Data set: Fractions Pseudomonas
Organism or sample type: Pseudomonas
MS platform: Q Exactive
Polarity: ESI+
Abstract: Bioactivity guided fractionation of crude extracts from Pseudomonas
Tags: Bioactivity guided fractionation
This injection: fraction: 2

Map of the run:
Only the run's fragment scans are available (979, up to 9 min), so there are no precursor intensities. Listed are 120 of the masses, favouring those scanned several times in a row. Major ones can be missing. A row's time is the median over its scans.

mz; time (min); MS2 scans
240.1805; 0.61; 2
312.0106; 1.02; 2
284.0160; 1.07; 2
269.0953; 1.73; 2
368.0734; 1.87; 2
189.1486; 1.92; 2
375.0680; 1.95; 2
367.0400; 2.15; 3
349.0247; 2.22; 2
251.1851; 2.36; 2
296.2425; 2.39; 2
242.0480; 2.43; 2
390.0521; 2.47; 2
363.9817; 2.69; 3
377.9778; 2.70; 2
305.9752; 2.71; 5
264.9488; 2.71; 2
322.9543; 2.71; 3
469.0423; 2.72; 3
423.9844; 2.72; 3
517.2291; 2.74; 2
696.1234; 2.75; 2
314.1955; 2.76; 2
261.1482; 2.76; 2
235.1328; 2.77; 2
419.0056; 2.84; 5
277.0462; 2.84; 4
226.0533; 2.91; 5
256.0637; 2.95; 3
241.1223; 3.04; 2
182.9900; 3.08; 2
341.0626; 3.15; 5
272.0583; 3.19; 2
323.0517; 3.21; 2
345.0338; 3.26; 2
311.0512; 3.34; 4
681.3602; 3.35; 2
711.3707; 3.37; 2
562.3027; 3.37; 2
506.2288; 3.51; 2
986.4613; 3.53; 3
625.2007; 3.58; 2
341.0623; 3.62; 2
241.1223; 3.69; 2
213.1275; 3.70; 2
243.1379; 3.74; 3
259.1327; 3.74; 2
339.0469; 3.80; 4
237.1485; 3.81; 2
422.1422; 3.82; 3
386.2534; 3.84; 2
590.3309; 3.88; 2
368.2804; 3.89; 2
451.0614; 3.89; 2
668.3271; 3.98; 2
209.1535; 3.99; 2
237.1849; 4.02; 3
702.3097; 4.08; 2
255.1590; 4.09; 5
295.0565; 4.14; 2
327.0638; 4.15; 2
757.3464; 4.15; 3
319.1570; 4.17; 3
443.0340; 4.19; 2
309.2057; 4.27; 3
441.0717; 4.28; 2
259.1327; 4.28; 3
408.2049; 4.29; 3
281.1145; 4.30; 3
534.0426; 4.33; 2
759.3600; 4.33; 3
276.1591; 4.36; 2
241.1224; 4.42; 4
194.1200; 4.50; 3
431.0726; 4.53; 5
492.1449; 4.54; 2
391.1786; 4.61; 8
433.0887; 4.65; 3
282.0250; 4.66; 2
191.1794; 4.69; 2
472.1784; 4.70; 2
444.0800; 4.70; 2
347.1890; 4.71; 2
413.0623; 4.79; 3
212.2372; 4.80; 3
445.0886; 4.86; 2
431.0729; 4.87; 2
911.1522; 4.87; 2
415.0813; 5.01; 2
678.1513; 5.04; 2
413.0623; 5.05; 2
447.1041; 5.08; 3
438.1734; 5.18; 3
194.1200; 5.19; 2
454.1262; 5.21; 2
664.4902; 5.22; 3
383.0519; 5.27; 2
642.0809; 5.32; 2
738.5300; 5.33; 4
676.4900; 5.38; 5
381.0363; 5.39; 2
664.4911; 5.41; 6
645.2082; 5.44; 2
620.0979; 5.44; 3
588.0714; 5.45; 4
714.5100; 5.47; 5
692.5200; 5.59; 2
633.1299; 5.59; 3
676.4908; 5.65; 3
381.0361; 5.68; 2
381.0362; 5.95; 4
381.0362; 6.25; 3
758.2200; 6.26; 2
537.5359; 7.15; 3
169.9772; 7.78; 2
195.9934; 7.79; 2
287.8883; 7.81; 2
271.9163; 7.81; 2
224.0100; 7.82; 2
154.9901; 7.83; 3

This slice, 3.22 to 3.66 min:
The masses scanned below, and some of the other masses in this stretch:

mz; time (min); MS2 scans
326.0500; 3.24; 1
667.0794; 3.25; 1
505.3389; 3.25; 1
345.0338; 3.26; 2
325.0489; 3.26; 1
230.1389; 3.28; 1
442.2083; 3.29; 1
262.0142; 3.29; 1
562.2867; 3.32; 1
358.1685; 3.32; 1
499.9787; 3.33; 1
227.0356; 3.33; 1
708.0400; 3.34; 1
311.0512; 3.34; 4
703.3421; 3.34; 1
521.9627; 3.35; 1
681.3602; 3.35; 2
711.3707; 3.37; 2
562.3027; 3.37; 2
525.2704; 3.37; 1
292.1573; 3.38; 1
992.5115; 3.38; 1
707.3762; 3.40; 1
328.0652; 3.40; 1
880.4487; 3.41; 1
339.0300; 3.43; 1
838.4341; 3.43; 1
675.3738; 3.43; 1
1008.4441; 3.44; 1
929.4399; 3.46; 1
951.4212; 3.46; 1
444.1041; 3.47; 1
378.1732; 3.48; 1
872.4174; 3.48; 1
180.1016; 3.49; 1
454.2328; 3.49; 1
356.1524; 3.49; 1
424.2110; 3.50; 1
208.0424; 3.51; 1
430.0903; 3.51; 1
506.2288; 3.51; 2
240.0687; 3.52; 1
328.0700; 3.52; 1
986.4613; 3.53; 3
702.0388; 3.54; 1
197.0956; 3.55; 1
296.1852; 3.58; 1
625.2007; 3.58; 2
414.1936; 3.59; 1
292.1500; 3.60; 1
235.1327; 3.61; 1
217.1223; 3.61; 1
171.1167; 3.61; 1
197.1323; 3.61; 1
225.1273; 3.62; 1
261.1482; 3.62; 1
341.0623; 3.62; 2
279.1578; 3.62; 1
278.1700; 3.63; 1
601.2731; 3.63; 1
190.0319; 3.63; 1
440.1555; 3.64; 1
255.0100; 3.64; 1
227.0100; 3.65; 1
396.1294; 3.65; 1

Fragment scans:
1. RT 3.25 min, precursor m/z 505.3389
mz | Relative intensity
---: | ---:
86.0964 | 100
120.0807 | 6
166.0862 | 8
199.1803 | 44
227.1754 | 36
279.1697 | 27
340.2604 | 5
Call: [M+H]+ of C27H44N4O5; a weak lead is CC(C)CC(N)C(=O)NC(CC(C)C)C(=O)NC(CC(C)C)C(=O)NC(Cc1ccccc1)C(=O)O or something close to it. Class: Polypeptides.
Candidates for C27H44N4O5 [M+H]+, with the chance of each:
  CC(C)CC(N)C(=O)NC(CC(C)C)C(=O)NC(CC(C)C)C(=O)NC(Cc1ccccc1)C(=O)O, p=16%
  CCC(C)C(N)C(=O)NC(C(=O)NC(C(=O)NC(Cc1ccccc1)C(=O)O)C(C)CC)C(C)CC, p=6%
  none of these, p=78%
Peak assignments:
  86.0964: C5H12N+
  120.0807: C8H10N+
  166.0862: C9H12NO2+
  199.1803: C11H23N2O+
  227.1754: C12H23N2O2+
  279.1697: C15H23N2O3+

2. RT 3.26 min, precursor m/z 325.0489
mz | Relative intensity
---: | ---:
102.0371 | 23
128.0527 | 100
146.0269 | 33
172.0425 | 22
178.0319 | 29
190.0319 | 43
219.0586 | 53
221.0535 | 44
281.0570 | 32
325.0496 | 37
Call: C14H15N2O3S2+; most likely C14H14N2O3S2 as [M+H]+. No structure assigned. What was isolated is the M+2 isotope of that ion.

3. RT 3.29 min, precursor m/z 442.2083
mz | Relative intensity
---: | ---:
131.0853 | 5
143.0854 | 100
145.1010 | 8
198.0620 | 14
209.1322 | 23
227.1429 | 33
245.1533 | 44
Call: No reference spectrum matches. Formula: undetermined. By mass alone: 145.1010 C11H13+, 143.0854 C11H11+.

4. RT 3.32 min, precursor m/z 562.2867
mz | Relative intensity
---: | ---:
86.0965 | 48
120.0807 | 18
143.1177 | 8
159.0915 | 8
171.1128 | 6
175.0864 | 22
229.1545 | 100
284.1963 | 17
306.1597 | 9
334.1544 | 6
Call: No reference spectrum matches. Candidate ion formulas, none certain: C27H40N5O8+, score 0.08. By mass alone: 171.1128 C8H15N2O2+, 159.0915 C10H11N2+, 143.1177 C7H15N2O+, 120.0807 C8H10N+, 86.0965 C5H12N+.

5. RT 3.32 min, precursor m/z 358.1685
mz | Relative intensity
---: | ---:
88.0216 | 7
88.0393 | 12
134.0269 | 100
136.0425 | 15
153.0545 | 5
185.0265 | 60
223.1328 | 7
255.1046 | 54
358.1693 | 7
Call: C17H28NO5S+; most likely C17H27NO5S as [M+H]+. No structure assigned.
Peak assignments:
  88.0216: C3H6NS+
  88.0393: C3H6NO2+
  134.0269: C4H8NO2S+
  136.0425: C4H10NO2S+
  153.0545: C8H9O3+
  185.0265: C8H9O3S+
  223.1328: C13H19O3+
  255.1046: C13H19O3S+
  358.1693: C17H28NO5S+ (precursor)

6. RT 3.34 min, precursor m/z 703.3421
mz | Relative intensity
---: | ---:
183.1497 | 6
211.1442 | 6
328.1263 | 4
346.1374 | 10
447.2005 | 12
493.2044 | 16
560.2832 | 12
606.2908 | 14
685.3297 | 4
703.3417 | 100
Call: C35H48N6NaO8+; most likely C35H48N6O8 as [M+Na]+. No structure assigned. Another ion of the same compound would help confirm this.
Peak assignments:
  183.1497: C10H19N2O+
  211.1442: C11H19N2O2+
  346.1374: C15H21N3NaO5+
  560.2832: C29H39N5NaO5+
  685.3297: C35H46N6NaO7+
  703.3417: C35H48N6NaO8+ (precursor)

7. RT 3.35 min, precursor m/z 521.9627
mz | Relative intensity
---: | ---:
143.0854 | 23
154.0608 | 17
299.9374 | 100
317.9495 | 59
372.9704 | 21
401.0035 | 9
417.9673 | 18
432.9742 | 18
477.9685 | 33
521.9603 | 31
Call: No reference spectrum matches. Formula: undetermined. By mass alone: 154.0608 C6H8N3O2+, 143.0854 C11H11+.

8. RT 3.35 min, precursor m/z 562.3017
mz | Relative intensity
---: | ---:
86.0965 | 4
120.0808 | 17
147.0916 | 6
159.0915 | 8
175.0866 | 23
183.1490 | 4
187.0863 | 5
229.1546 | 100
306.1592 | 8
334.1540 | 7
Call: C31H40N5O5+; most likely C31H39N5O5 as [M+H]+. No structure assigned.
Peak assignments:
  86.0965: C5H12N+
  120.0808: C8H10N+
  147.0916: C9H11N2+
  159.0915: C10H11N2+
  175.0866: C10H11N2O+
  187.0863: C11H11N2O+
  229.1546: C11H21N2O3+
  306.1592: C19H20N3O+
  334.1540: C20H20N3O2+

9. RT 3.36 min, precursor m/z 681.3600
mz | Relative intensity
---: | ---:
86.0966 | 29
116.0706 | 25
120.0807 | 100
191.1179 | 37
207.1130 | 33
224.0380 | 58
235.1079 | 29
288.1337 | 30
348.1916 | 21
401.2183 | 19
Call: Elutes with scan 6, and together they fit one molecule, C35H48N6O8, as [M+Na]+ there and [M+H]+ here. That would make the ion C35H49N6O8+.
Peak assignments:
  86.0966: C5H12N+
  116.0706: C5H10NO2+
  120.0807: C8H10N+
  191.1179: C11H15N2O+
  207.1130: C11H15N2O2+
  235.1079: C12H15N2O3+
  288.1337: C15H18N3O3+
  348.1916: C18H26N3O4+

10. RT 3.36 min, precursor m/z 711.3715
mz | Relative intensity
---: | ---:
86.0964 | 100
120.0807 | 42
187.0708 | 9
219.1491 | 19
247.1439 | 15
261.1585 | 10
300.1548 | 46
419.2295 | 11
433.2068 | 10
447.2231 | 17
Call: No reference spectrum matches. Formula: undetermined. By mass alone: 120.0807 C8H10N+, 86.0964 C5H12N+.

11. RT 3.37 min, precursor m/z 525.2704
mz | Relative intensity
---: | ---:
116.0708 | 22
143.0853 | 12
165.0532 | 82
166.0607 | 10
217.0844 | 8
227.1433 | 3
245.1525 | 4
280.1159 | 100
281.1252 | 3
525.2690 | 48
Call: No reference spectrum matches. Candidate ion formulas, none certain: C28H37N4O6+, score 0.12. By mass alone: 143.0853 C11H11+, 116.0708 C5H10NO2+.

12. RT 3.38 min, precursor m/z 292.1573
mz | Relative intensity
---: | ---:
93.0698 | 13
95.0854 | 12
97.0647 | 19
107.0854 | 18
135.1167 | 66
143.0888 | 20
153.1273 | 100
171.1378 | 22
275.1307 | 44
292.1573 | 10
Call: Ion formula C13H26NO4S+; adduct and structure open. Class: Carboxylic acids and derivatives.
Peak assignments:
  93.0698: C7H9+
  95.0854: C7H11+
  97.0647: C6H9O+
  107.0854: C8H11+
  135.1167: C10H15+
  143.0888: C8H15S+
  153.1273: C10H17O+
  171.1378: C10H19O2+
  275.1307: C13H23O4S+
  292.1573: C13H26NO4S+ (precursor)

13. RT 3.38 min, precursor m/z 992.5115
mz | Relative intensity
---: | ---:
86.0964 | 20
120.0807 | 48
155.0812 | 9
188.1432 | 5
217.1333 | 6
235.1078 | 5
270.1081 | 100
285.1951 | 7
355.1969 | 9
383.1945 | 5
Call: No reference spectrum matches. Formula: undetermined. By mass alone: 120.0807 C8H10N+, 86.0964 C5H12N+.

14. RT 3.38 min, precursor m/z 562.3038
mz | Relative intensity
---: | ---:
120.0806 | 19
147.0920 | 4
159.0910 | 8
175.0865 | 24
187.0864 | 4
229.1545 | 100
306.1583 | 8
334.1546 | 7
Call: C31H40N5O5+; most likely C31H39N5O5 as [M+H]+. No structure assigned.
Peak assignments:
  120.0806: C8H10N+
  147.0920: C9H11N2+
  159.0910: C10H11N2+
  175.0865: C10H11N2O+
  229.1545: C11H21N2O3+
  334.1546: C20H20N3O2+

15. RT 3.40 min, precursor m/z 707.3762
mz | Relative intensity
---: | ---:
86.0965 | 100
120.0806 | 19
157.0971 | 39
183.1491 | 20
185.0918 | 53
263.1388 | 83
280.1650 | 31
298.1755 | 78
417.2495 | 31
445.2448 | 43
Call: C37H51N6O8+; most likely C37H50N6O8 as [M+H]+. No structure assigned.
Candidates for C37H50N6O8 [M+H]+, with the chance of each:
  COC(C(=O)NC1CCCNC(=O)C2CC(O)CN2C(=O)C(C)NC(=O)C(CC(C)C)NC(=O)C(Cc2ccccc2)NC1=O)c1ccccc1, p=10%
  CC(C)CC1NC(=O)C(C)NC(=O)C2CC(O)CN2C(=O)C(C(C)C)NC(=O)C(Cc2ccc(O)cc2)NC(=O)C(Cc2ccccc2)NC1=O (in silico), p=5%
  none of these, p=85%
Peak assignments:
  86.0965: C5H12N+
  120.0806: C8H10N+
  157.0971: C7H13N2O2+
  183.1491: C10H19N2O+
  185.0918: C8H13N2O3+
  263.1388: C14H19N2O3+
  280.1650: C14H22N3O3+
  298.1755: C14H24N3O4+
  445.2448: C23H33N4O5+

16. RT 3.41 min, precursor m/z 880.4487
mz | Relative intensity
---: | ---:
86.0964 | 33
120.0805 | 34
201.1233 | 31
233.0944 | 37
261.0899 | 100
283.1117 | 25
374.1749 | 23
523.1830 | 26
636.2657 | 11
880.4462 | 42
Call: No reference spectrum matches. Formula: undetermined. By mass alone: 120.0805 C8H10N+, 86.0964 C5H12N+.

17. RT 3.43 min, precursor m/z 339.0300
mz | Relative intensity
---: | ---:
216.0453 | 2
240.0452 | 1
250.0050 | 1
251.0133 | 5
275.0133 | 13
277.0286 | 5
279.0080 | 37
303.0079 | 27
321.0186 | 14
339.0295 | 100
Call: C15H13Cl2N2O3+; most likely C15H12Cl2N2O3 as [M+H]+. No structure assigned.
Candidates for C15H12Cl2N2O3 [M+H]+, with the chance of each:
  O=C(O)CC(O)Cc1nccc2c1[nH]c1ccc(Cl)c(Cl)c12 (in silico), p=18%
  none of these, p=82%
Peak assignments:
  251.0133: C12H9Cl2N2+
  275.0133: C14H9Cl2N2+
  277.0286: C14H11Cl2N2+
  279.0080: C13H9Cl2N2O+
  303.0079: C15H9Cl2N2O+
  321.0186: C15H11Cl2N2O2+
  339.0295: C15H13Cl2N2O3+ (precursor)

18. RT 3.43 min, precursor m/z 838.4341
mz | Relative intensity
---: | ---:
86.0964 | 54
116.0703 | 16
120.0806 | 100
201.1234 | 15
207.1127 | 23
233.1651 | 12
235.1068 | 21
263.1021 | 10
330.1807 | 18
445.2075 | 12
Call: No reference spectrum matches. Formula: undetermined. By mass alone: 120.0806 C8H10N+, 116.0703 C5H10NO2+, 86.0964 C5H12N+.

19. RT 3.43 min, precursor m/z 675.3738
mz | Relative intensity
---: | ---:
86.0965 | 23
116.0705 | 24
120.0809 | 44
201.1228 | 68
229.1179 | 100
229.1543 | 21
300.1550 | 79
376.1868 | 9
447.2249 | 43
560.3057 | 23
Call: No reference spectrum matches. Formula: undetermined. By mass alone: 120.0809 C8H10N+, 116.0705 C5H10NO2+, 86.0965 C5H12N+.

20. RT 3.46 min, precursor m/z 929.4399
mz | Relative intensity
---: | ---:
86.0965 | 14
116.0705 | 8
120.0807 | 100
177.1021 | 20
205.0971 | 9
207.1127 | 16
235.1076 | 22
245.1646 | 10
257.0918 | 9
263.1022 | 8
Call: C47H61N8O12+; most likely C47H60N8O12 as [M+H]+. No structure assigned. Class: Polypeptides.
Peak assignments:
  86.0965: C5H12N+
  116.0705: C5H10NO2+
  120.0807: C8H10N+
  177.1021: C10H13N2O+
  205.0971: C11H13N2O2+
  207.1127: C11H15N2O2+
  235.1076: C12H15N2O3+
  245.1646: C15H21N2O+
  257.0918: C14H13N2O3+
  263.1022: C13H15N2O4+

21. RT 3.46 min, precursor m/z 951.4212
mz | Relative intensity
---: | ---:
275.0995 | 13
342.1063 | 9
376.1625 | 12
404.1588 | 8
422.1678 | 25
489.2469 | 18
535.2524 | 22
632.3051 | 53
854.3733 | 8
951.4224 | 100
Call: Comes out with scan 20, and the two masses fit one molecule, C47H60N8O12, as [M+H]+ there and [M+Na]+ here. That would make the ion C47H60N8NaO12+.
Peak assignments:
  854.3733: C44H52N7O11+
  951.4224: C47H60N8NaO12+ (precursor)

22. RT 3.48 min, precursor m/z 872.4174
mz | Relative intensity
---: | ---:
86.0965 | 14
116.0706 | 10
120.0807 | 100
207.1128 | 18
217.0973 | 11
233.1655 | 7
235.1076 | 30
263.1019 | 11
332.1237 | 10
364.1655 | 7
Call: C45H58N7O11+; most likely C45H57N7O11 as [M+H]+. No structure assigned.
Peak assignments:
  86.0965: C5H12N+
  116.0706: C5H10NO2+
  120.0807: C8H10N+
  207.1128: C11H15N2O2+
  217.0973: C12H13N2O2+
  233.1655: C14H21N2O+
  235.1076: C12H15N2O3+
  263.1019: C13H15N2O4+
  364.1655: C21H22N3O3+

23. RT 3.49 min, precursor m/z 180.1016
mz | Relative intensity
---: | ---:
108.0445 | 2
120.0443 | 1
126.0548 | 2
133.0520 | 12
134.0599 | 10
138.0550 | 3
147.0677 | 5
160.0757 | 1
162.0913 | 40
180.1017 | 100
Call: C10H14NO2+; most likely C10H13NO2 as [M+H]+. No structure assigned.
Peak assignments:
  108.0445: C6H6NO+
  126.0548: C6H8NO2+
  133.0520: C8H7NO+•
  134.0599: C8H8NO+
  138.0550: C7H8NO2+
  147.0677: C9H9NO+•
  162.0913: C10H12NO+
  180.1017: C10H14NO2+ (precursor)

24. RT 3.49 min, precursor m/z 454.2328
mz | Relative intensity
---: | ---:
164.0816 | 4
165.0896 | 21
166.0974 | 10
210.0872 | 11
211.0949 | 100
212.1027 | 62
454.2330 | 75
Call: Best ion formula, uncertain: C25H32N3O5+.
Peak assignments:
  165.0896: C8H11N3O+•
  166.0974: C8H12N3O+
  210.0872: C9H12N3O3+
  211.0949: C9H13N3O3+•
  212.1027: C9H14N3O3+
  454.2330: C25H32N3O5+ (precursor)

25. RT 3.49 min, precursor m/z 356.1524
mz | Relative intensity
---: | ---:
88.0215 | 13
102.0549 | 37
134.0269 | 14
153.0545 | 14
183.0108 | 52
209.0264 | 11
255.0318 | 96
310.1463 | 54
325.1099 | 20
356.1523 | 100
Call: C17H26NO5S+; most likely C17H25NO5S as [M+H]+. No structure assigned. Class: Carboxylic acids and derivatives.
Peak assignments:
  88.0215: C3H6NS+
  102.0549: C4H8NO2+
  134.0269: C4H8NO2S+
  153.0545: C8H9O3+
  183.0108: C8H7O3S+
  209.0264: C10H9O3S+
  255.0318: C11H11O5S+
  310.1463: C16H24NO3S+
  325.1099: C16H21O5S+
  356.1523: C17H26NO5S+ (precursor)

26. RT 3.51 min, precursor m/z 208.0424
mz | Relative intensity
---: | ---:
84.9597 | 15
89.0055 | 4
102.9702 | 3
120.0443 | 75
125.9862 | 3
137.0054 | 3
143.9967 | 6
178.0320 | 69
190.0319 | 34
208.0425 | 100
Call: Ion formula C10H10NO2S+; adduct and structure open.
Peak assignments:
  89.0055: C3H5OS+
  120.0443: C7H6NO+
  137.0054: C7H5OS+
  178.0320: C9H8NOS+
  190.0319: C10H8NOS+
  208.0425: C10H10NO2S+ (precursor)

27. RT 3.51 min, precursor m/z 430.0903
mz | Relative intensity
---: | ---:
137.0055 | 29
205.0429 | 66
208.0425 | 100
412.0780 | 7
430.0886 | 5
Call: C20H20N3O4S2+; most likely C20H19N3O4S2 as [M+H]+. No structure assigned.
Peak assignments:
  137.0055: C7H5OS+
  205.0429: C10H9N2OS+
  208.0425: C10H10NO2S+
  412.0780: C20H18N3O3S2+
  430.0886: C20H20N3O4S2+ (precursor)

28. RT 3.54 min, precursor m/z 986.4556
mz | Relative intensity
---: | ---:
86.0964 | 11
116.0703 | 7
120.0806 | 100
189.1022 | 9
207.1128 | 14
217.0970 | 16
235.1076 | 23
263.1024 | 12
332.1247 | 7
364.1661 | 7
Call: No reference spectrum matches. Formula: undetermined. By mass alone: 120.0806 C8H10N+, 116.0703 C5H10NO2+, 86.0964 C5H12N+.

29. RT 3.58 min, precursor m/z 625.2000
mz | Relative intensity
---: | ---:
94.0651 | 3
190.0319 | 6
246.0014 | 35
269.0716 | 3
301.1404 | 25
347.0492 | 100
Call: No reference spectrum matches. Candidate ion formulas, none certain: C35H33N2O7S+, score 0.18.

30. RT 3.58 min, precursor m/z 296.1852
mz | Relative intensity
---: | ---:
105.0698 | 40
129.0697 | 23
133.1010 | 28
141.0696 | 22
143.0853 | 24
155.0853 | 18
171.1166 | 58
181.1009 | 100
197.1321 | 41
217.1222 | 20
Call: Ion formula C16H26NO4+; adduct and structure open.
Peak assignments:
  105.0698: C8H9+
  129.0697: C10H9+
  133.1010: C10H13+
  141.0696: C11H9+
  143.0853: C11H11+
  155.0853: C12H11+
  171.1166: C13H15+
  181.1009: C14H13+
  197.1321: C15H17+
  217.1222: C14H17O2+

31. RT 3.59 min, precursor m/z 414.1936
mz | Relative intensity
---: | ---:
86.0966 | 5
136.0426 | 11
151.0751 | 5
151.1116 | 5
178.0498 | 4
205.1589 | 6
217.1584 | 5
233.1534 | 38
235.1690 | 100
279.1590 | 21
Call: C20H32NO6S+; most likely C20H31NO6S as [M+H]+. No structure assigned. A better scan would help confirm this.
Peak assignments:
  86.0966: C5H12N+
  136.0426: C4H10NO2S+
  151.0751: C9H11O2+
  151.1116: C10H15O+
  178.0498: C9H8NO3+
  205.1589: C14H21O+
  217.1584: C15H21O+
  233.1534: C15H21O2+
  235.1690: C15H23O2+
  279.1590: C16H23O4+

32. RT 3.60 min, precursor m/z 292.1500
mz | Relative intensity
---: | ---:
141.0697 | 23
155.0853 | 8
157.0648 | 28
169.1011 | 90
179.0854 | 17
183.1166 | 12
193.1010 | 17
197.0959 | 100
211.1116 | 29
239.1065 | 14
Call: Reads as calcium adduct ion (CaC11H28N2O2S+).

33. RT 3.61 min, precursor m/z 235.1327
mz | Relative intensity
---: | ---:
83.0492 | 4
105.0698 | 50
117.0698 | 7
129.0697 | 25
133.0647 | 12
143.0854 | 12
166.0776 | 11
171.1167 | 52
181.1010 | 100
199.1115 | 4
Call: Ion formula C14H19O3+; adduct and structure open.
Peak assignments:
  83.0492: C5H7O+
  105.0698: C8H9+
  117.0698: C9H9+
  129.0697: C10H9+
  133.0647: C9H9O+
  143.0854: C11H11+
  166.0776: C13H10+•
  171.1167: C13H15+
  181.1010: C14H13+

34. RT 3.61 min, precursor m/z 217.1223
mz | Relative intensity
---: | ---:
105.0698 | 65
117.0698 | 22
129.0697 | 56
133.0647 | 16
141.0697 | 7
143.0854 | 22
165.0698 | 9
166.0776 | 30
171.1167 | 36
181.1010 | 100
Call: Ion formula C14H17O2+; adduct and structure open.
Peak assignments:
  105.0698: C8H9+
  117.0698: C9H9+
  129.0697: C10H9+
  133.0647: C9H9O+
  141.0697: C11H9+
  143.0854: C11H11+
  165.0698: C13H9+
  166.0776: C13H10+•
  171.1167: C13H15+
  181.1010: C14H13+

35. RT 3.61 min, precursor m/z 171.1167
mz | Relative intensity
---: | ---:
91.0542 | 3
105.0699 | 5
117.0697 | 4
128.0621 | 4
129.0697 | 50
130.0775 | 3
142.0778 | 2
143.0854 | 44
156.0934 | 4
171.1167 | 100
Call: Ion formula C13H15+; adduct and structure open.
Peak assignments:
  91.0542: C7H7+
  105.0699: C8H9+
  117.0697: C9H9+
  129.0697: C10H9+
  143.0854: C11H11+
  171.1167: C13H15+ (precursor)

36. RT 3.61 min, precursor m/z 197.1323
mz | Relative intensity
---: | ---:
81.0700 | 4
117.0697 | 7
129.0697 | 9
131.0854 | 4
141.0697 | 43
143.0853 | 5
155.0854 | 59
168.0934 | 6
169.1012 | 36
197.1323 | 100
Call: Ion formula C15H17+; adduct and structure open.
Peak assignments:
  81.0700: C6H9+
  117.0697: C9H9+
  129.0697: C10H9+
  131.0854: C10H11+
  141.0697: C11H9+
  143.0853: C11H11+
  155.0854: C12H11+
  169.1012: C13H13+
  197.1323: C15H17+ (precursor)

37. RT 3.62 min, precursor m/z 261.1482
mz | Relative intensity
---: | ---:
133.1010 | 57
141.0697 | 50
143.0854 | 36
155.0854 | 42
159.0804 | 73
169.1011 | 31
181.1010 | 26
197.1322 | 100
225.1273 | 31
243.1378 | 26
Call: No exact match. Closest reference: Damsin, C=C1C(=O)OC2C1CCC(C)C1CCC(=O)C12C ([M+H]+ 249.1485), shifted by +12.0000 (+C). Formula C16H20O3, [M+H]+. Treat the relationship as a lead only.
Peak assignments:
  133.1010: C10H13+
  141.0697: C11H9+
  143.0854: C11H11+
  155.0854: C12H11+
  159.0804: C11H11O+
  169.1011: C13H13+
  181.1010: C14H13+
  197.1322: C15H17+
  225.1273: C16H17O+
  243.1378: C16H19O2+

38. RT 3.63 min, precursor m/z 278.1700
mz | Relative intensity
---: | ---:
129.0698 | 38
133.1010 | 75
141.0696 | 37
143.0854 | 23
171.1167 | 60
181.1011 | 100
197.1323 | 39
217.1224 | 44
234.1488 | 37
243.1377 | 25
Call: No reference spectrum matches. Formula: undetermined. By mass alone: 171.1167 C13H15+, 143.0854 C11H11+, 133.1010 C10H13+, 129.0698 C10H9+.

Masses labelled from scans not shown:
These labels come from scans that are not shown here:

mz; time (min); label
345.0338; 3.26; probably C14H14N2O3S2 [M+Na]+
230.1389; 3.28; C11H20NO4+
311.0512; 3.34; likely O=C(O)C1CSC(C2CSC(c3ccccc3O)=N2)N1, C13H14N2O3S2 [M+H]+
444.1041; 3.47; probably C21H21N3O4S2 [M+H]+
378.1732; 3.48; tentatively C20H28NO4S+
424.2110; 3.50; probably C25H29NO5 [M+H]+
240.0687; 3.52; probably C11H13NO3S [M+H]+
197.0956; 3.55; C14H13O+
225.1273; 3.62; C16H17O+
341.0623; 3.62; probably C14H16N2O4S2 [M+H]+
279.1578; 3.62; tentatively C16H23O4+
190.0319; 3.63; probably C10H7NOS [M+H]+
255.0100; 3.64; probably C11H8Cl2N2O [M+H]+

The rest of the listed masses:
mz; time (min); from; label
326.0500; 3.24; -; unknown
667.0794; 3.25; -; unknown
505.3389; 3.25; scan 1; tentatively CC(C)CC(N)C(=O)NC(CC(C)C)C(=O)NC(CC(C)C)C(=O)NC(Cc1ccccc1)C(=O)O or an isomer, C27H44N4O5 [M+H]+
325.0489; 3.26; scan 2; perhaps an isotope peak of C14H15N2O3S2+
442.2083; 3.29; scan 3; unknown
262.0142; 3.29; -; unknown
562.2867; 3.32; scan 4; unknown
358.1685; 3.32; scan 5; probably C17H27NO5S [M+H]+
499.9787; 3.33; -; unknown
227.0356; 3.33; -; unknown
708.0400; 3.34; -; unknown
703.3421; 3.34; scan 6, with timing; probably [M+Na]+ of the molecule that gives 681.3602 (C35H48N6O8)
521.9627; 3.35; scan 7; unknown
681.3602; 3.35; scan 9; probably C35H48N6O8 [M+H]+
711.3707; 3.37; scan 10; unknown
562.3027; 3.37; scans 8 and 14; probably C31H39N5O5 [M+H]+
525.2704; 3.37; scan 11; unknown
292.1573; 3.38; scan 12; C13H26NO4S+
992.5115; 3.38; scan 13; unknown
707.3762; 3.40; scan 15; probably C37H50N6O8 [M+H]+
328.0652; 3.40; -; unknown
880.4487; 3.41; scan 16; unknown
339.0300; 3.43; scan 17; probably C15H12Cl2N2O3 [M+H]+
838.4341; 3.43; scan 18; unknown
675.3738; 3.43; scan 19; unknown
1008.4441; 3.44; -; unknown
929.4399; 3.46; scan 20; probably C47H60N8O12 [M+H]+
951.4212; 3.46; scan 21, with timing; probably [M+Na]+ of the molecule that gives 929.4399 (C47H60N8O12)
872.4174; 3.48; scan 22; probably C45H57N7O11 [M+H]+
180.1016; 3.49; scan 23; probably C10H13NO2 [M+H]+
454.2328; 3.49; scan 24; tentatively C25H32N3O5+
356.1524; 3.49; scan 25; probably C17H25NO5S [M+H]+
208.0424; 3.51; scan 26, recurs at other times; C10H10NO2S+ (perhaps background, or a peak's tail)
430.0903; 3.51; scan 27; probably C20H19N3O4S2 [M+H]+
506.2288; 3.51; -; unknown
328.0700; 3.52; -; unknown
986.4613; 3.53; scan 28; unknown
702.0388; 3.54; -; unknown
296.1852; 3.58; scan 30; C16H26NO4+
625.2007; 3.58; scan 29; unknown
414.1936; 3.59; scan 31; probably C20H31NO6S [M+H]+
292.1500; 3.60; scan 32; probably a calcium adduct ion
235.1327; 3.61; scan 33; C14H19O3+
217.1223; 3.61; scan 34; C14H17O2+
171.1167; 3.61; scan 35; C13H15+
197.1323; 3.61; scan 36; C15H17+
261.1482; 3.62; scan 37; probably C16H20O3 [M+H]+
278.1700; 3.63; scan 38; unknown
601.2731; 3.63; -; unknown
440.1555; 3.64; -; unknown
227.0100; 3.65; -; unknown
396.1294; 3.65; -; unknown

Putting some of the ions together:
- At 3.35 min, 2 masses probably come from one molecule, C35H48N6O8: 681.3602 [M+H]+ and 703.3421 [M+Na]+.
- At 3.46 min, 2 masses probably come from one molecule, C47H60N8O12: 929.4399 [M+H]+ and 951.4212 [M+Na]+.